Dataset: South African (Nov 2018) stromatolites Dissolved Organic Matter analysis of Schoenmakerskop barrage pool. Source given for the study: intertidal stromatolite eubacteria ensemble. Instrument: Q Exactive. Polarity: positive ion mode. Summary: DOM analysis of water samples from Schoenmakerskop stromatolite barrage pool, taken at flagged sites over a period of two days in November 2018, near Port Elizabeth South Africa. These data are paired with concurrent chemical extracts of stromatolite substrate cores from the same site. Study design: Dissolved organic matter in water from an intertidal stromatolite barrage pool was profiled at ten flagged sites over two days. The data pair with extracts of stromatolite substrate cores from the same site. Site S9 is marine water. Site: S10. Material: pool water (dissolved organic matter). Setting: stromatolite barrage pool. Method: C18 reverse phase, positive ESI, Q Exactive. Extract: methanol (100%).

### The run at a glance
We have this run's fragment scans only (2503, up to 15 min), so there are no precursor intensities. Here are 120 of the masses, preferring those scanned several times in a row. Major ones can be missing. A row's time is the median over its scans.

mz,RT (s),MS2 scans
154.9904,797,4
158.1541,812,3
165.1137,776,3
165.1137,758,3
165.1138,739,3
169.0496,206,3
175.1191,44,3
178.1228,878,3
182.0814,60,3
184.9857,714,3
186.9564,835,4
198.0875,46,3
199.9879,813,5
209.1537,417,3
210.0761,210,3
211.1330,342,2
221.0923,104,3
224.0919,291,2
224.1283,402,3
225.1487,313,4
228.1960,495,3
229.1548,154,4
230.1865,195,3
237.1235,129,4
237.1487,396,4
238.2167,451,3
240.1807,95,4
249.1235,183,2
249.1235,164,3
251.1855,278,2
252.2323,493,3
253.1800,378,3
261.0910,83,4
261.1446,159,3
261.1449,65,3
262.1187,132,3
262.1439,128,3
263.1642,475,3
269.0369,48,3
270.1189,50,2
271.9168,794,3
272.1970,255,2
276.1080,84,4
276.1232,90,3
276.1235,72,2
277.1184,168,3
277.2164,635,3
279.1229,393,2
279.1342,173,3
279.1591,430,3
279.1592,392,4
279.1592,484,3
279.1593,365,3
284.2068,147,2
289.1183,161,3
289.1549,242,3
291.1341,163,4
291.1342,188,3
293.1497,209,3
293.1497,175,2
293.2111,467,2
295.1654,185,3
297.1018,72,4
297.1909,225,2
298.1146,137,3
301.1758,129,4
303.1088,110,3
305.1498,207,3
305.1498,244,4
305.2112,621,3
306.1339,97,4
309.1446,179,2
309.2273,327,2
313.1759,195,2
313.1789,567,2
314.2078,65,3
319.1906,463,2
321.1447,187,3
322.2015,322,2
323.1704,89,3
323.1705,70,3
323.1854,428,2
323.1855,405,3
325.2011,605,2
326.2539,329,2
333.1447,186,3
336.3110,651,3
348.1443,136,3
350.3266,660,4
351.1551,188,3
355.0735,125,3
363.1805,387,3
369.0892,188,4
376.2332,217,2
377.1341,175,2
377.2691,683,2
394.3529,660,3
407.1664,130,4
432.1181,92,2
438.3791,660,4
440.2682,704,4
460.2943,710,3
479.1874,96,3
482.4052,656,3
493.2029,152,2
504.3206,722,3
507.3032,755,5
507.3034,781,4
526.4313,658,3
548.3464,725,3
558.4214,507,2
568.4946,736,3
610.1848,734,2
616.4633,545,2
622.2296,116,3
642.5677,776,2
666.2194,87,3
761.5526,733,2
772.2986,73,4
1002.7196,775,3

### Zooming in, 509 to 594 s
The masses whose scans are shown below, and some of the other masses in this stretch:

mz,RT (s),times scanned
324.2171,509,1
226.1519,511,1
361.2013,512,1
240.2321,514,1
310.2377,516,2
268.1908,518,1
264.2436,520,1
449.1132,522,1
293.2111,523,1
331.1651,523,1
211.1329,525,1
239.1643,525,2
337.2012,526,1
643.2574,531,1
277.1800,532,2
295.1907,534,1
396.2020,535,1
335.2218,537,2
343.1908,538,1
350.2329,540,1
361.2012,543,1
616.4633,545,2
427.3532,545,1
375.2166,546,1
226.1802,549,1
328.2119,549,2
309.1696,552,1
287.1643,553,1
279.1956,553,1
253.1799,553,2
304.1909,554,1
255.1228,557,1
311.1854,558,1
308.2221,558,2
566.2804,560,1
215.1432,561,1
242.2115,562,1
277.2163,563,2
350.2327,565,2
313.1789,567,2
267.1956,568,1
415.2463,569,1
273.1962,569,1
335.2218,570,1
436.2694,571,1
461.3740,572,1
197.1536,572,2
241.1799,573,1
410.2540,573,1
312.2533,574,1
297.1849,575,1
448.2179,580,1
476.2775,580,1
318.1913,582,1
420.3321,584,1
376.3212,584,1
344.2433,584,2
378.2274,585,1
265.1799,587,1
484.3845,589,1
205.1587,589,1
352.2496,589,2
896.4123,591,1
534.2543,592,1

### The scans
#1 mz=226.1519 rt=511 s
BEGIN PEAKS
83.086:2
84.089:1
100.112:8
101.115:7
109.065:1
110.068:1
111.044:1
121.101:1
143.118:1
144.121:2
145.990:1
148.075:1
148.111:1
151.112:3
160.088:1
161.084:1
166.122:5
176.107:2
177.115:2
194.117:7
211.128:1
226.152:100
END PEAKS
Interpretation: Composition C13H21O3+; not identified further. The selected precursor is its M+1 isotope peak.

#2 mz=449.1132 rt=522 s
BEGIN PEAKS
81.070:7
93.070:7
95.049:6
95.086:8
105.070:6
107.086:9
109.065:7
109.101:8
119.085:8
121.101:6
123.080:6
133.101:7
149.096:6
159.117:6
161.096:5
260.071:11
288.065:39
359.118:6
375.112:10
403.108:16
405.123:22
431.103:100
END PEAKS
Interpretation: Likely formula C27H16N2O5 ([M+H]+, ion C27H17N2O5+). Confidence 0.83.
Peak formulas, by exact mass:
- 431.103 C27H15N2O4+ (loss of H2O)
- 405.123 C26H17N2O3+ (loss of CO2)
- 403.108 C26H15N2O3+ (loss of CH2O2)
- 375.112 C25H15N2O2+ (loss of C2H2O3)
- 359.118 C25H15N2O+ (loss of C2H2O4)
- 288.065 C18H10NO3+ (loss of C9H7NO2)
- 260.071 C17H10NO2+ (loss of C10H7NO3)

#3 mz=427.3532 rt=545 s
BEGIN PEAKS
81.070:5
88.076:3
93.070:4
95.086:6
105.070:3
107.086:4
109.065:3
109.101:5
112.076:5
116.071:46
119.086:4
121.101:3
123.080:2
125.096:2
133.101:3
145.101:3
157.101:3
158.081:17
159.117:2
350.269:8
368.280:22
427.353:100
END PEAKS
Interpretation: Composition C24H47N2O4+; not identified further. Confidence 0.95.
Peak formulas, by exact mass:
- 427.353 C24H47N2O4+ (precursor)
- 368.280 C21H38NO4+ (loss of C3H9N)
- 350.269 C21H36NO3+
- 159.117 C12H15+
- 158.081 C7H12NO3+
- 157.101 C12H13+
- 145.101 C11H13+
- 133.101 C10H13+
- 125.096 C8H13O+
- 123.080 C8H11O+
- 119.086 C9H11+
- 116.071 C5H10NO2+
- 112.076 C6H10NO+
- 109.101 C8H13+
- 109.065 C7H9O+
- 107.086 C8H11+
- 105.070 C8H9+
- 95.086 C7H11+
- 93.070 C7H9+
- 88.076 C4H10NO+
- 81.070 C6H9+

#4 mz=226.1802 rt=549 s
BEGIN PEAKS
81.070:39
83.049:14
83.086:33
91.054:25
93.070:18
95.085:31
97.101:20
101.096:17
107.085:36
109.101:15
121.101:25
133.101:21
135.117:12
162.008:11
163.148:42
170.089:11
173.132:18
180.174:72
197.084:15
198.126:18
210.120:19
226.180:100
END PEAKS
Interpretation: Composition C13H24NO2+; not identified further. Confidence 1.00.
Peak formulas, by exact mass:
- 226.180 C13H24NO2+ (precursor)
- 180.174 C12H22N+ (loss of CH2O2)
- 173.132 C13H17+ (loss of 2 H2O + NH3)
- 163.148 C12H19+ (loss of CH5NO2)
- 135.117 C10H15+ (loss of C3H9NO2)
- 133.101 C10H13+
- 109.101 C8H13+ (loss of C5H11NO2)
- 107.085 C8H11+ (loss of C5H13NO2)
- 101.096 C6H13O+ (loss of C7H11NO)
- 97.101 C7H13+ (loss of C6H11NO2)
- 95.085 C7H11+ (loss of C6H13NO2)
- 93.070 C7H9+ (loss of C6H15NO2)
- 91.054 C7H7+
- 83.086 C6H11+ (loss of C7H13NO2)
- 83.049 C5H7O+ (loss of C8H17NO)
- 81.070 C6H9+ (loss of C7H15NO2)

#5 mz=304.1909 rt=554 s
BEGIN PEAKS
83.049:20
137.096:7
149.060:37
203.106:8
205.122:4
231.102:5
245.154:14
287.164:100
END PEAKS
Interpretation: Composition C18H26NO3+; not identified further. Confidence 1.00.
Peak formulas, by exact mass:
- 287.164 C18H23O3+ (loss of NH3)
- 245.154 C16H21O2+ (loss of C2H5NO)
- 231.102 C14H15O3+ (loss of C4H11N)
- 205.122 C13H17O2+ (loss of C5H9NO)
- 203.106 C13H15O2+ (loss of C5H11NO)
- 149.060 C9H9O2+ (loss of C9H17NO)
- 137.096 C9H13O+ (loss of C9H13NO2)
- 83.049 C5H7O+

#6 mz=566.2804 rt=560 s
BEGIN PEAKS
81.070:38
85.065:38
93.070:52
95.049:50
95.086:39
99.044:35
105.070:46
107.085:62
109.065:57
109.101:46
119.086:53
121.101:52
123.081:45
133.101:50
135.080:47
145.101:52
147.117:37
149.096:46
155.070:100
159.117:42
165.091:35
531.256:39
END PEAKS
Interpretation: Likely formula C25H40O13 ([M+NH4]+, ion C25H44NO13+). Confidence 0.87. Class: Carboxylic acids and derivatives. A better scan would help confirm this.
Peak formulas, by exact mass:
- 165.091 C10H13O2+
- 159.117 C12H15+
- 155.070 C8H11O3+
- 149.096 C10H13O+
- 147.117 C11H15+
- 145.101 C11H13+
- 135.080 C9H11O+
- 133.101 C10H13+
- 123.081 C8H11O+
- 119.086 C9H11+
- 109.101 C8H13+
- 109.065 C7H9O+
- 107.085 C8H11+
- 105.070 C8H9+
- 99.044 C5H7O2+
- 95.086 C7H11+
- 95.049 C6H7O+
- 93.070 C7H9+
- 85.065 C5H9O+
- 81.070 C6H9+
Chance of each structure for C25H40O13 [M+NH4]+:
- COC(=O)CC(C)OC(=O)CC(C)OC(=O)CC(C)OC(=O)CC(C)OC(=O)CC(C)OC(=O)CC(C)O (in silico) (0.13)
- something else (0.87)

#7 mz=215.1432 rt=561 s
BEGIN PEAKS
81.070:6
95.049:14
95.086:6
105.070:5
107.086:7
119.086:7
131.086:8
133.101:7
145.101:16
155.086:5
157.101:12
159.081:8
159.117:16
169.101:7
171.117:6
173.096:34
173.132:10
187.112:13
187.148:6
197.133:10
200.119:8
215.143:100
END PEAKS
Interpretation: Composition C15H19O+; not identified further. Confidence 1.00.
Peak formulas, by exact mass:
- 215.143 C15H19O+ (precursor)
- 200.119 C14H16O+•
- 197.133 C15H17+ (loss of H2O)
- 187.148 C14H19+ (loss of CO)
- 187.112 C13H15O+ (loss of C2H4)
- 173.132 C13H17+ (loss of C2H2O)
- 173.096 C12H13O+ (loss of C3H6)
- 171.117 C13H15+ (loss of C2H4O)
- 169.101 C13H13+ (loss of C2H6O)
- 159.117 C12H15+ (loss of C3H4O)
- 159.081 C11H11O+ (loss of C4H8)
- 157.101 C12H13+ (loss of C3H6O)
- 155.086 C12H11+ (loss of C3H8O)
- 145.101 C11H13+ (loss of C4H6O)
- 133.101 C10H13+ (loss of C5H6O)
- 131.086 C10H11+ (loss of C5H8O)
- 119.086 C9H11+ (loss of C6H8O)
- 107.086 C8H11+ (loss of C7H8O)
- 105.070 C8H9+ (loss of C7H10O)
- 95.086 C7H11+ (loss of C8H8O)
- 95.049 C6H7O+ (loss of C9H12)
- 81.070 C6H9+ (loss of C9H10O)

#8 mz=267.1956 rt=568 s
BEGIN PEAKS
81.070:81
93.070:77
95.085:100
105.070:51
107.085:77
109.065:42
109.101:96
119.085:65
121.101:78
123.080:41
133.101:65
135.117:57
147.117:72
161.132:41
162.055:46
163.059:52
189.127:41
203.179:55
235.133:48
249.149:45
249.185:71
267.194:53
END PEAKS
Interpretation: Composition C16H27O3+; not identified further. Confidence 0.99.
Peak formulas, by exact mass:
- 267.194 C16H27O3+ (precursor)
- 249.185 C16H25O2+ (loss of H2O)
- 203.179 C15H23+ (loss of CH2O2 + H2O)
- 189.127 C13H17O+
- 161.132 C12H17+ (loss of C4H10O3)
- 147.117 C11H15+ (loss of C5H12O3)
- 135.117 C10H15+ (loss of C6H12O3)
- 133.101 C10H13+ (loss of C6H14O3)
- 123.080 C8H11O+ (loss of C8H16O2)
- 119.085 C9H11+ (loss of C7H16O3)
- 109.101 C8H13+ (loss of C8H14O3)
- 109.065 C7H9O+ (loss of C9H18O2)
- 107.085 C8H11+ (loss of C8H16O3)
- 105.070 C8H9+ (loss of C8H18O3)
- 95.085 C7H11+ (loss of C9H16O3)
- 93.070 C7H9+ (loss of C9H18O3)
- 81.070 C6H9+ (loss of C10H18O3)

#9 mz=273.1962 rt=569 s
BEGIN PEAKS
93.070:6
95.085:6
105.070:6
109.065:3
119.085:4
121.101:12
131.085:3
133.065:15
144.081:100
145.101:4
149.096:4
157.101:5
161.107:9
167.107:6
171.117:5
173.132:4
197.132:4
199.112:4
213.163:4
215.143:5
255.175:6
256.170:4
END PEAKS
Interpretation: Likely formula C17H24N2O ([M+H]+, ion C17H25N2O+). Confidence 0.99. Class: Indoles and derivatives.
Peak formulas, by exact mass:
- 256.170 C17H22NO+ (loss of NH3)
- 215.143 C15H19O+ (loss of C2H6N2)
- 171.117 C13H15+ (loss of C4H10N2O)
- 161.107 C10H13N2+ (loss of C7H12O)
- 157.101 C12H13+ (loss of C5H12N2O)
- 144.081 C10H10N+ (loss of C7H15NO)
- 133.065 C9H9O+ (loss of C8H16N2)
- 119.085 C9H11+ (loss of C8H14N2O)
- 105.070 C8H9+ (loss of C9H16N2O)
- 95.085 C7H11+ (loss of C10H14N2O)
- 93.070 C7H9+ (loss of C10H16N2O)
Chance of each structure for C17H24N2O [M+H]+:
- C7:0 Tryptamine, CCCCCCC(=O)NCCc1c[nH]c2ccccc12 (in silico) (0.10)
- something else (0.90)

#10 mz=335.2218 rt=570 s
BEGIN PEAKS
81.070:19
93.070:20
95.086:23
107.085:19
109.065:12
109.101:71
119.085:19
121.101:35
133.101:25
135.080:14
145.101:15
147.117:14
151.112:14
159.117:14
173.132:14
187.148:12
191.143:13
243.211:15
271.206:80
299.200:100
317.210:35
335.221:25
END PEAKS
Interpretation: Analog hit: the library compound | CC1CCC2(CO)C(C(=O)O)=CCCC2C1(C)CCC(CO)CCO | [M+H-2H2O]+ | delta +15.9949 | +O. That gives C20H31O4+. The formula is firmer than the structure.
Peak formulas, by exact mass:
- 335.221 C20H31O4+ (precursor)
- 317.210 C20H29O3+ (loss of H2O)
- 299.200 C20H27O2+ (loss of 2 H2O)
- 271.206 C19H27O+ (loss of CH2O2 + H2O)
- 191.143 C13H19O+ (loss of C7H12O3)
- 187.148 C14H19+ (loss of C6H12O4)
- 173.132 C13H17+ (loss of C7H14O4)
- 159.117 C12H15+ (loss of C8H16O4)
- 151.112 C10H15O+ (loss of C10H16O3)
- 147.117 C11H15+ (loss of C9H16O4)
- 145.101 C11H13+ (loss of C9H18O4)
- 135.080 C9H11O+
- 133.101 C10H13+
- 119.085 C9H11+
- 109.101 C8H13+
- 109.065 C7H9O+
- 107.085 C8H11+
- 95.086 C7H11+
- 93.070 C7H9+
- 81.070 C6H9+

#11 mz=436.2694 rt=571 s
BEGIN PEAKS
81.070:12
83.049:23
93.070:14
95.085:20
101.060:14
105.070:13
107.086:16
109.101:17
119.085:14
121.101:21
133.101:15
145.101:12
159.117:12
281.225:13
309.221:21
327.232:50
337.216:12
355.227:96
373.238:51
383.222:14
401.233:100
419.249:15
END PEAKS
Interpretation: Likely formula C24H34O6 ([M+NH4]+, ion C24H38NO6+). Confidence 0.96.
Peak formulas, by exact mass:
- 401.233 C24H33O5+ (loss of H2O + NH3)
- 383.222 C24H31O4+ (loss of 2 H2O + NH3)
- 373.238 C23H33O4+ (loss of CH5NO2)
- 355.227 C23H31O3+
- 337.216 C23H29O2+
- 327.232 C22H31O2+ (loss of C2H7NO4)
- 309.221 C22H29O+
- 281.225 C21H29+ (loss of C3H9NO6)
- 159.117 C12H15+
- 145.101 C11H13+
- 133.101 C10H13+
- 119.085 C9H11+
- 109.101 C8H13+
- 107.086 C8H11+
- 105.070 C8H9+
- 101.060 C5H9O2+
- 95.085 C7H11+
- 93.070 C7H9+
- 83.049 C5H7O+
- 81.070 C6H9+
Chance of each structure for C24H34O6 [M+NH4]+:
- CC(C)C1=CC23CCC4C(C)(C(=O)O)CCCC4(C)C2CC1C(C(=O)O)C3C(=O)O (0.36)
- CC(C)C1=CC23CCC4C(C)(C(=O)O)CCCC4(C)C2CC1C(OC=O)C3C(=O)O (0.06)
- CC(C)C12C=C3C(CC4C(C)(C(=O)O)CCCC4(C)C3CC1)C(C(=O)O)C2C(=O)O (0.04)
- something else (0.54)

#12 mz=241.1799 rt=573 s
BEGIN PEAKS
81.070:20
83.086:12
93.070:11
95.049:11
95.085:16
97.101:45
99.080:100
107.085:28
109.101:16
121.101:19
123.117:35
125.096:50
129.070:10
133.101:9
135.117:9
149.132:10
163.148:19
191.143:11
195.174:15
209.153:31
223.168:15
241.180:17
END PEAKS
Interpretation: Composition C14H25O3+; not identified further. Confidence 0.99.
Peak formulas, by exact mass:
- 241.180 C14H25O3+ (precursor)
- 223.168 C14H23O2+ (loss of H2O)
- 209.153 C13H21O2+ (loss of CH4O)
- 195.174 C13H23O+ (loss of CH2O2)
- 191.143 C13H19O+
- 163.148 C12H19+ (loss of C2H6O3)
- 149.132 C11H17+ (loss of C3H8O3)
- 135.117 C10H15+ (loss of C4H10O3)
- 129.070 C10H9+
- 125.096 C8H13O+ (loss of C6H12O2)
- 123.117 C9H15+ (loss of C5H10O3)
- 109.101 C8H13+ (loss of C6H12O3)
- 107.085 C8H11+ (loss of C6H14O3)
- 99.080 C6H11O+ (loss of C8H14O2)
- 97.101 C7H13+ (loss of C7H12O3)
- 95.085 C7H11+ (loss of C7H14O3)
- 95.049 C6H7O+ (loss of C8H18O2)
- 93.070 C7H9+ (loss of C7H16O3)
- 83.086 C6H11+ (loss of C8H14O3)
- 81.070 C6H9+ (loss of C8H16O3)

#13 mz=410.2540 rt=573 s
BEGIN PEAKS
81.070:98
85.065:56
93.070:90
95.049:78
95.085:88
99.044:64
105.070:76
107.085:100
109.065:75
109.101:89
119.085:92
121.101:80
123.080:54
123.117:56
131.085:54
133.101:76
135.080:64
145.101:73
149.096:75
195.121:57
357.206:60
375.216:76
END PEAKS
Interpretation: Likely formula C22H32O6 ([M+NH4]+, ion C22H36NO6+). Confidence 0.99.
Peak formulas, by exact mass:
- 375.216 C22H31O5+ (loss of H2O + NH3)
- 357.206 C22H29O4+ (loss of 2 H2O + NH3)
- 149.096 C10H13O+
- 145.101 C11H13+
- 135.080 C9H11O+
- 133.101 C10H13+
- 131.085 C10H11+
- 123.117 C9H15+
- 123.080 C8H11O+
- 119.085 C9H11+
- 109.101 C8H13+
- 109.065 C7H9O+
- 107.085 C8H11+
- 105.070 C8H9+
- 99.044 C5H7O2+
- 95.085 C7H11+
- 95.049 C6H7O+
- 93.070 C7H9+
- 85.065 C5H9O+
- 81.070 C6H9+
Chance of each structure for C22H32O6 [M+NH4]+:
- Akaeolide, CCCC1C(=O)C2CCC3(C)CC(C)C(O3)C(O)C=C(C)C(=O)CC1OC2=O (0.14)
- something else (0.86)

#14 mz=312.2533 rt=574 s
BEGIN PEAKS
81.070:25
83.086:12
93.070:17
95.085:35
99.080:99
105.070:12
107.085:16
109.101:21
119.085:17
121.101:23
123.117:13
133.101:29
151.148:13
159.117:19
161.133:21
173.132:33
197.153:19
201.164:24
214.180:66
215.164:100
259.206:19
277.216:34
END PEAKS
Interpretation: Composition C18H34NO3+; not identified further. Confidence 0.99.
Peak formulas, by exact mass:
- 277.216 C18H29O2+ (loss of H2O + NH3)
- 259.206 C18H27O+ (loss of 2 H2O + NH3)
- 215.164 C12H23O3+ (loss of C6H11N)
- 214.180 C12H24NO2+ (loss of C6H10O)
- 201.164 C15H21+
- 197.153 C12H21O2+ (loss of C6H13NO)
- 161.133 C12H17+
- 159.117 C12H15+
- 151.148 C11H19+ (loss of C7H15NO3)
- 133.101 C10H13+
- 123.117 C9H15+ (loss of C9H19NO3)
- 119.085 C9H11+
- 109.101 C8H13+
- 107.085 C8H11+
- 105.070 C8H9+
- 99.080 C6H11O+
- 95.085 C7H11+
- 93.070 C7H9+
- 83.086 C6H11+
- 81.070 C6H9+

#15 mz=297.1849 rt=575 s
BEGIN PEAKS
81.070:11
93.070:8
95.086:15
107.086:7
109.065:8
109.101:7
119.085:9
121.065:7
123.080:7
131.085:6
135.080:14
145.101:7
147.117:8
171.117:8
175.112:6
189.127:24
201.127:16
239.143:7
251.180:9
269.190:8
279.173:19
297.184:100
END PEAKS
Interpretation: Composition C20H25O2+; not identified further. Confidence 1.00.
Peak formulas, by exact mass:
- 297.184 C20H25O2+ (precursor)
- 279.173 C20H23O+ (loss of H2O)
- 269.190 C19H25O+ (loss of CO)
- 251.180 C19H23+ (loss of CH2O2)
- 239.143 C17H19O+ (loss of C3H6O)
- 201.127 C14H17O+ (loss of C6H8O)
- 189.127 C13H17O+ (loss of C7H8O)
- 175.112 C12H15O+ (loss of C8H10O)
- 171.117 C13H15+ (loss of C7H10O2)
- 147.117 C11H15+ (loss of C9H10O2)
- 145.101 C11H13+ (loss of C9H12O2)
- 135.080 C9H11O+ (loss of C11H14O)
- 131.085 C10H11+ (loss of C10H14O2)
- 123.080 C8H11O+ (loss of C12H14O)
- 121.065 C8H9O+ (loss of C12H16O)
- 119.085 C9H11+ (loss of C11H14O2)
- 109.101 C8H13+ (loss of C12H12O2)
- 109.065 C7H9O+ (loss of C13H16O)
- 107.086 C8H11+ (loss of C12H14O2)
- 95.086 C7H11+
- 93.070 C7H9+
- 81.070 C6H9+

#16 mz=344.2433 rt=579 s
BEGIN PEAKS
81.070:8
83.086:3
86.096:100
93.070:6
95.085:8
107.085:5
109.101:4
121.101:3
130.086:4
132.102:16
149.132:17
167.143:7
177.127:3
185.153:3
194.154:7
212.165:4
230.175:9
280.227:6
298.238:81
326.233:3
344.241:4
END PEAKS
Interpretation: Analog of FA 12:2 amide of leucine; mass difference +34.0055, +H2O2. Formula C18H33NO5, [M+H]+. Treat the relationship as a lead only.
Peak formulas, by exact mass:
- 344.241 C18H34NO5+ (precursor)
- 298.238 C17H32NO3+ (loss of CH2O2)
- 230.175 C12H24NO3+ (loss of C6H10O2)
- 185.153 C11H21O2+ (loss of C7H13NO3)
- 132.102 C6H14NO2+
- 130.086 C6H12NO2+
- 109.101 C8H13+
- 107.085 C8H11+
- 95.085 C7H11+
- 93.070 C7H9+
- 86.096 C5H12N+
- 83.086 C6H11+
- 81.070 C6H9+

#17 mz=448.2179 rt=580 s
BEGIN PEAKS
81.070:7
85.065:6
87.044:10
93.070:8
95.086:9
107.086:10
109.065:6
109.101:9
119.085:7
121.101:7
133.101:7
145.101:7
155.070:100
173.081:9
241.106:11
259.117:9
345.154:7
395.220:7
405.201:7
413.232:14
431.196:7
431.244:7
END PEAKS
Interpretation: Likely formula C20H30O10 ([M+NH4]+, ion C20H34NO10+). Confidence 0.94.
Peak formulas, by exact mass:
- 345.154 C16H25O8+ (loss of C4H9NO2)
- 259.117 C12H19O6+ (loss of C8H15NO4)
- 241.106 C12H17O5+
- 173.081 C8H13O4+
- 155.070 C8H11O3+
- 145.101 C11H13+
- 133.101 C10H13+
- 119.085 C9H11+
- 109.101 C8H13+
- 109.065 C7H9O+
- 107.086 C8H11+
- 95.086 C7H11+
- 93.070 C7H9+
- 87.044 C4H7O2+
- 85.065 C5H9O+
- 81.070 C6H9+
Chance of each structure for C20H30O10 [M+NH4]+:
- CC1CC(=O)OC(C)CC(=O)OC(C)CC(=O)OC(C)CC(=O)OC(C)CC(=O)O1 (0.47)
- something else (0.53)

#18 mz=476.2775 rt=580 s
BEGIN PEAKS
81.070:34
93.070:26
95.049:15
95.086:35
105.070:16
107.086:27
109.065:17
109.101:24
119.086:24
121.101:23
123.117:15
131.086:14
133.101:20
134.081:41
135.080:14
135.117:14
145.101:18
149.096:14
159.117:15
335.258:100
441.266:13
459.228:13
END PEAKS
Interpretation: lysophosphatidylethanolamine; LPE 18:3; C23H42NO7P; [M+H]+.
Peak formulas, by exact mass:
- 335.258 C21H35O3+ (loss of C2H8NO4P)
- 159.117 C12H15+
- 149.096 C10H13O+
- 145.101 C11H13+
- 135.117 C10H15+
- 135.080 C9H11O+
- 134.081 C5H12NO3+
- 133.101 C10H13+
- 131.086 C10H11+
- 123.117 C9H15+
- 119.086 C9H11+
- 109.101 C8H13+
- 109.065 C7H9O+
- 107.086 C8H11+
- 105.070 C8H9+
- 95.086 C7H11+
- 95.049 C6H7O+
- 93.070 C7H9+
- 81.070 C6H9+

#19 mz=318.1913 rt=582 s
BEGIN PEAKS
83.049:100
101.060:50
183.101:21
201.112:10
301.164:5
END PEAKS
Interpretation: Best ion formula, uncertain: C15H28NO6+. Confidence 0.72.
Peak formulas, by exact mass:
- 301.164 C15H25O6+ (loss of NH3)
- 201.112 C10H17O4+ (loss of C5H11NO2)
- 183.101 C10H15O3+ (loss of C5H13NO3)
- 101.060 C5H9O2+
- 83.049 C5H7O+

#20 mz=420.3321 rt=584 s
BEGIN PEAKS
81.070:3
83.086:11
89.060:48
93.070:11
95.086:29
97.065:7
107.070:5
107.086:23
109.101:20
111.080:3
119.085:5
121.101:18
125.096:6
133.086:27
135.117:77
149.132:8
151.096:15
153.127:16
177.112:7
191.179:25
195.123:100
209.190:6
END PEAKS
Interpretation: Likely formula C22H42O6 ([M+NH4]+, ion C22H46NO6+). Confidence 0.91.
Peak formulas, by exact mass:
- 209.190 C14H25O+
- 195.123 C8H19O5+
- 191.179 C14H23+
- 153.127 C10H17O+
- 151.096 C6H15O4+
- 149.132 C11H17+
- 135.117 C10H15+
- 125.096 C8H13O+
- 119.085 C9H11+
- 109.101 C8H13+
- 107.086 C8H11+
- 107.070 C4H11O3+
- 97.065 C6H9O+
- 95.086 C7H11+
- 93.070 C7H9+
- 83.086 C6H11+

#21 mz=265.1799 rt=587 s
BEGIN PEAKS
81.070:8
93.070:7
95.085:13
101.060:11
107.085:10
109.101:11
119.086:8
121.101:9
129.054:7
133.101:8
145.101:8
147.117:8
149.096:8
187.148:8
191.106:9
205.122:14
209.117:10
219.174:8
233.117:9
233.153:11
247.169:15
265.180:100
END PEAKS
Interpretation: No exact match. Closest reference: 2-Methyl-6-methylidene-9-propan-2-yl-11-oxatricyclo[6.2.1.01,5]undecan-8-ol, C=C1CC2(O)OC3(CC2C(C)C)C(C)CCC13 ([M+H-H2O]+ 219.1743), shifted by +46.0055 (+CH2O2). That gives C16H25O3+. Treat the relationship as a lead only.
Peak formulas, by exact mass:
- 265.180 C16H25O3+ (precursor)
- 247.169 C16H23O2+ (loss of H2O)
- 219.174 C15H23O+ (loss of CH2O2)
- 209.117 C12H17O3+ (loss of C4H8)
- 205.122 C13H17O2+ (loss of C3H8O)
- 191.106 C12H15O2+ (loss of C4H10O)
- 149.096 C10H13O+ (loss of C6H12O2)
- 147.117 C11H15+ (loss of C5H10O3)
- 145.101 C11H13+ (loss of C5H12O3)
- 133.101 C10H13+ (loss of C6H12O3)
- 129.054 C6H9O3+ (loss of C10H16)
- 119.086 C9H11+ (loss of C7H14O3)
- 109.101 C8H13+ (loss of C8H12O3)
- 107.085 C8H11+ (loss of C8H14O3)
- 101.060 C5H9O2+ (loss of C11H16O)
- 95.085 C7H11+ (loss of C9H14O3)
- 93.070 C7H9+ (loss of C9H16O3)
- 81.070 C6H9+ (loss of C10H16O3)

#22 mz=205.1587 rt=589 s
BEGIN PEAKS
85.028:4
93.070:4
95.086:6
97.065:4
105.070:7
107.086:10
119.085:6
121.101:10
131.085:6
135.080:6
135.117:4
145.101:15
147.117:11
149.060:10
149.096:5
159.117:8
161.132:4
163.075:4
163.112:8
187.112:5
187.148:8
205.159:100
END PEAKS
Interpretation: Composition C14H21O+; not identified further. Confidence 1.00.
Peak formulas, by exact mass:
- 205.159 C14H21O+ (precursor)
- 187.148 C14H19+ (loss of H2O)
- 163.112 C11H15O+ (loss of C3H6)
- 161.132 C12H17+ (loss of C2H4O)
- 159.117 C12H15+ (loss of C2H6O)
- 149.096 C10H13O+ (loss of C4H8)
- 147.117 C11H15+ (loss of C3H6O)
- 145.101 C11H13+ (loss of C3H8O)
- 135.117 C10H15+ (loss of C4H6O)
- 135.080 C9H11O+ (loss of C5H10)
- 131.085 C10H11+ (loss of C4H10O)
- 119.085 C9H11+ (loss of C5H10O)
- 107.086 C8H11+ (loss of C6H10O)
- 105.070 C8H9+ (loss of C6H12O)
- 97.065 C6H9O+ (loss of C8H12)
- 95.086 C7H11+ (loss of C7H10O)
- 93.070 C7H9+ (loss of C7H12O)

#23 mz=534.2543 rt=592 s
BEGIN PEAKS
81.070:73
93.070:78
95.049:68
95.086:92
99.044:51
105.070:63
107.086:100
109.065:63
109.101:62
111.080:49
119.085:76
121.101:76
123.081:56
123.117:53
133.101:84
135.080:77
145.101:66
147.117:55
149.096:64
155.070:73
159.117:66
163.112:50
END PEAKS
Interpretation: Likely formula C24H36O12 ([M+NH4]+, ion C24H40NO12+). A better scan would help confirm this. Confidence 0.90.
Peak formulas, by exact mass:
- 163.112 C11H15O+
- 159.117 C12H15+
- 155.070 C8H11O3+
- 149.096 C10H13O+
- 147.117 C11H15+
- 145.101 C11H13+
- 135.080 C9H11O+
- 133.101 C10H13+
- 123.117 C9H15+
- 123.081 C8H11O+
- 119.085 C9H11+
- 111.080 C7H11O+
- 109.101 C8H13+
- 109.065 C7H9O+
- 107.086 C8H11+
- 105.070 C8H9+
- 99.044 C5H7O2+
- 95.086 C7H11+
- 95.049 C6H7O+
- 93.070 C7H9+
- 81.070 C6H9+
Chance of each structure for C24H36O12 [M+NH4]+:
- CC1CC(=O)OC(C)CC(=O)OC(C)CC(=O)OC(C)CC(=O)OC(C)CC(=O)OC(C)CC(=O)O1 (0.30)
- something else (0.70)

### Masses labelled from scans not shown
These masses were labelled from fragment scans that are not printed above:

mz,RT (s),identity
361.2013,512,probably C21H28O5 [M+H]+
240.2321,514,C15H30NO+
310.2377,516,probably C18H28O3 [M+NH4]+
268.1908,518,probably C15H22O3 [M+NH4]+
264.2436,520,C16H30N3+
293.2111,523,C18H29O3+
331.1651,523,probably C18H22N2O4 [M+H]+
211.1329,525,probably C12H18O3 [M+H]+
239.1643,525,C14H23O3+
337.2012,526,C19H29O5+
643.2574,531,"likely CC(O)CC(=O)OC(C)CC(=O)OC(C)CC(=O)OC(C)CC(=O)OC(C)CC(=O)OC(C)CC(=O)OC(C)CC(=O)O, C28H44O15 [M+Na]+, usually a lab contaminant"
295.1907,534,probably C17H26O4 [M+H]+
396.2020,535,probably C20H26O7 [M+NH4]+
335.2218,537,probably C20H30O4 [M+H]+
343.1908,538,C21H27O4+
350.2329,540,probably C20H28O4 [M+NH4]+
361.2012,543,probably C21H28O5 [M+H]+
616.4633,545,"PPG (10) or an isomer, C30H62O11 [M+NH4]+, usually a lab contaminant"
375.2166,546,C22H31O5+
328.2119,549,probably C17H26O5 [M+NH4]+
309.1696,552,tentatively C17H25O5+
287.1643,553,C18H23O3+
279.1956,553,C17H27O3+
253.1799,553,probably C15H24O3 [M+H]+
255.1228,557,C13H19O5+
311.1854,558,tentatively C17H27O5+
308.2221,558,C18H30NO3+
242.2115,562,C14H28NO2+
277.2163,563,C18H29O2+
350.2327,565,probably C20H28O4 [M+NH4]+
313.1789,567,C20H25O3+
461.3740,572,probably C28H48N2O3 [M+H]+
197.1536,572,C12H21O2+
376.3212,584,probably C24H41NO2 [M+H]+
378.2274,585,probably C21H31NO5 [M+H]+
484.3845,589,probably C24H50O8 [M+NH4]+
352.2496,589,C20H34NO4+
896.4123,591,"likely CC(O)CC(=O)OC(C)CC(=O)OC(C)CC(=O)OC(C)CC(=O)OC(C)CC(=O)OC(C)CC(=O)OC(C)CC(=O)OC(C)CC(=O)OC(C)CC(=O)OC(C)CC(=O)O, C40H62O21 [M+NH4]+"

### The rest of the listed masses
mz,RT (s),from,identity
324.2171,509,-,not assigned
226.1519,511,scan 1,perhaps an isotope peak of C13H21O3+
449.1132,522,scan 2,probably C27H16N2O5 [M+H]+
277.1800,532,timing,probably [M+H-H2O]+ of the molecule that gives 295.1907 (C17H26O4)
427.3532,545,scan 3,C24H47N2O4+
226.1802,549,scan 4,C13H24NO2+
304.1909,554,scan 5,C18H26NO3+
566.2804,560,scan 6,probably C25H40O13 [M+NH4]+
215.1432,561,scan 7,C15H19O+
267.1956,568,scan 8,C16H27O3+
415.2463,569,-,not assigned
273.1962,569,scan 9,probably C17H24N2O [M+H]+
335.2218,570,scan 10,C20H31O4+
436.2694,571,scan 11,probably C24H34O6 [M+NH4]+
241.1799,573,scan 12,C14H25O3+
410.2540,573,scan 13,probably C22H32O6 [M+NH4]+
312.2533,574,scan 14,C18H34NO3+
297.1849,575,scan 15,C20H25O2+
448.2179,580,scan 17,probably C20H30O10 [M+NH4]+
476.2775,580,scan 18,"LPE 18:3, C23H42NO7P [M+H]+"
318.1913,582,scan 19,tentatively C15H28NO6+
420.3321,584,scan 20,probably C22H42O6 [M+NH4]+
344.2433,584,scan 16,probably C18H33NO5 [M+H]+
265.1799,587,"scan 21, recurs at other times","C16H25O3+ (perhaps background, or a peak's tail)"
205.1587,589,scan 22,C14H21O+
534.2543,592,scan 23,probably C24H36O12 [M+NH4]+

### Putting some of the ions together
- At 534 s, 2 masses probably come from one molecule, C17H26O4: 295.1907 [M+H]+ and 277.1800 [M+H-H2O]+.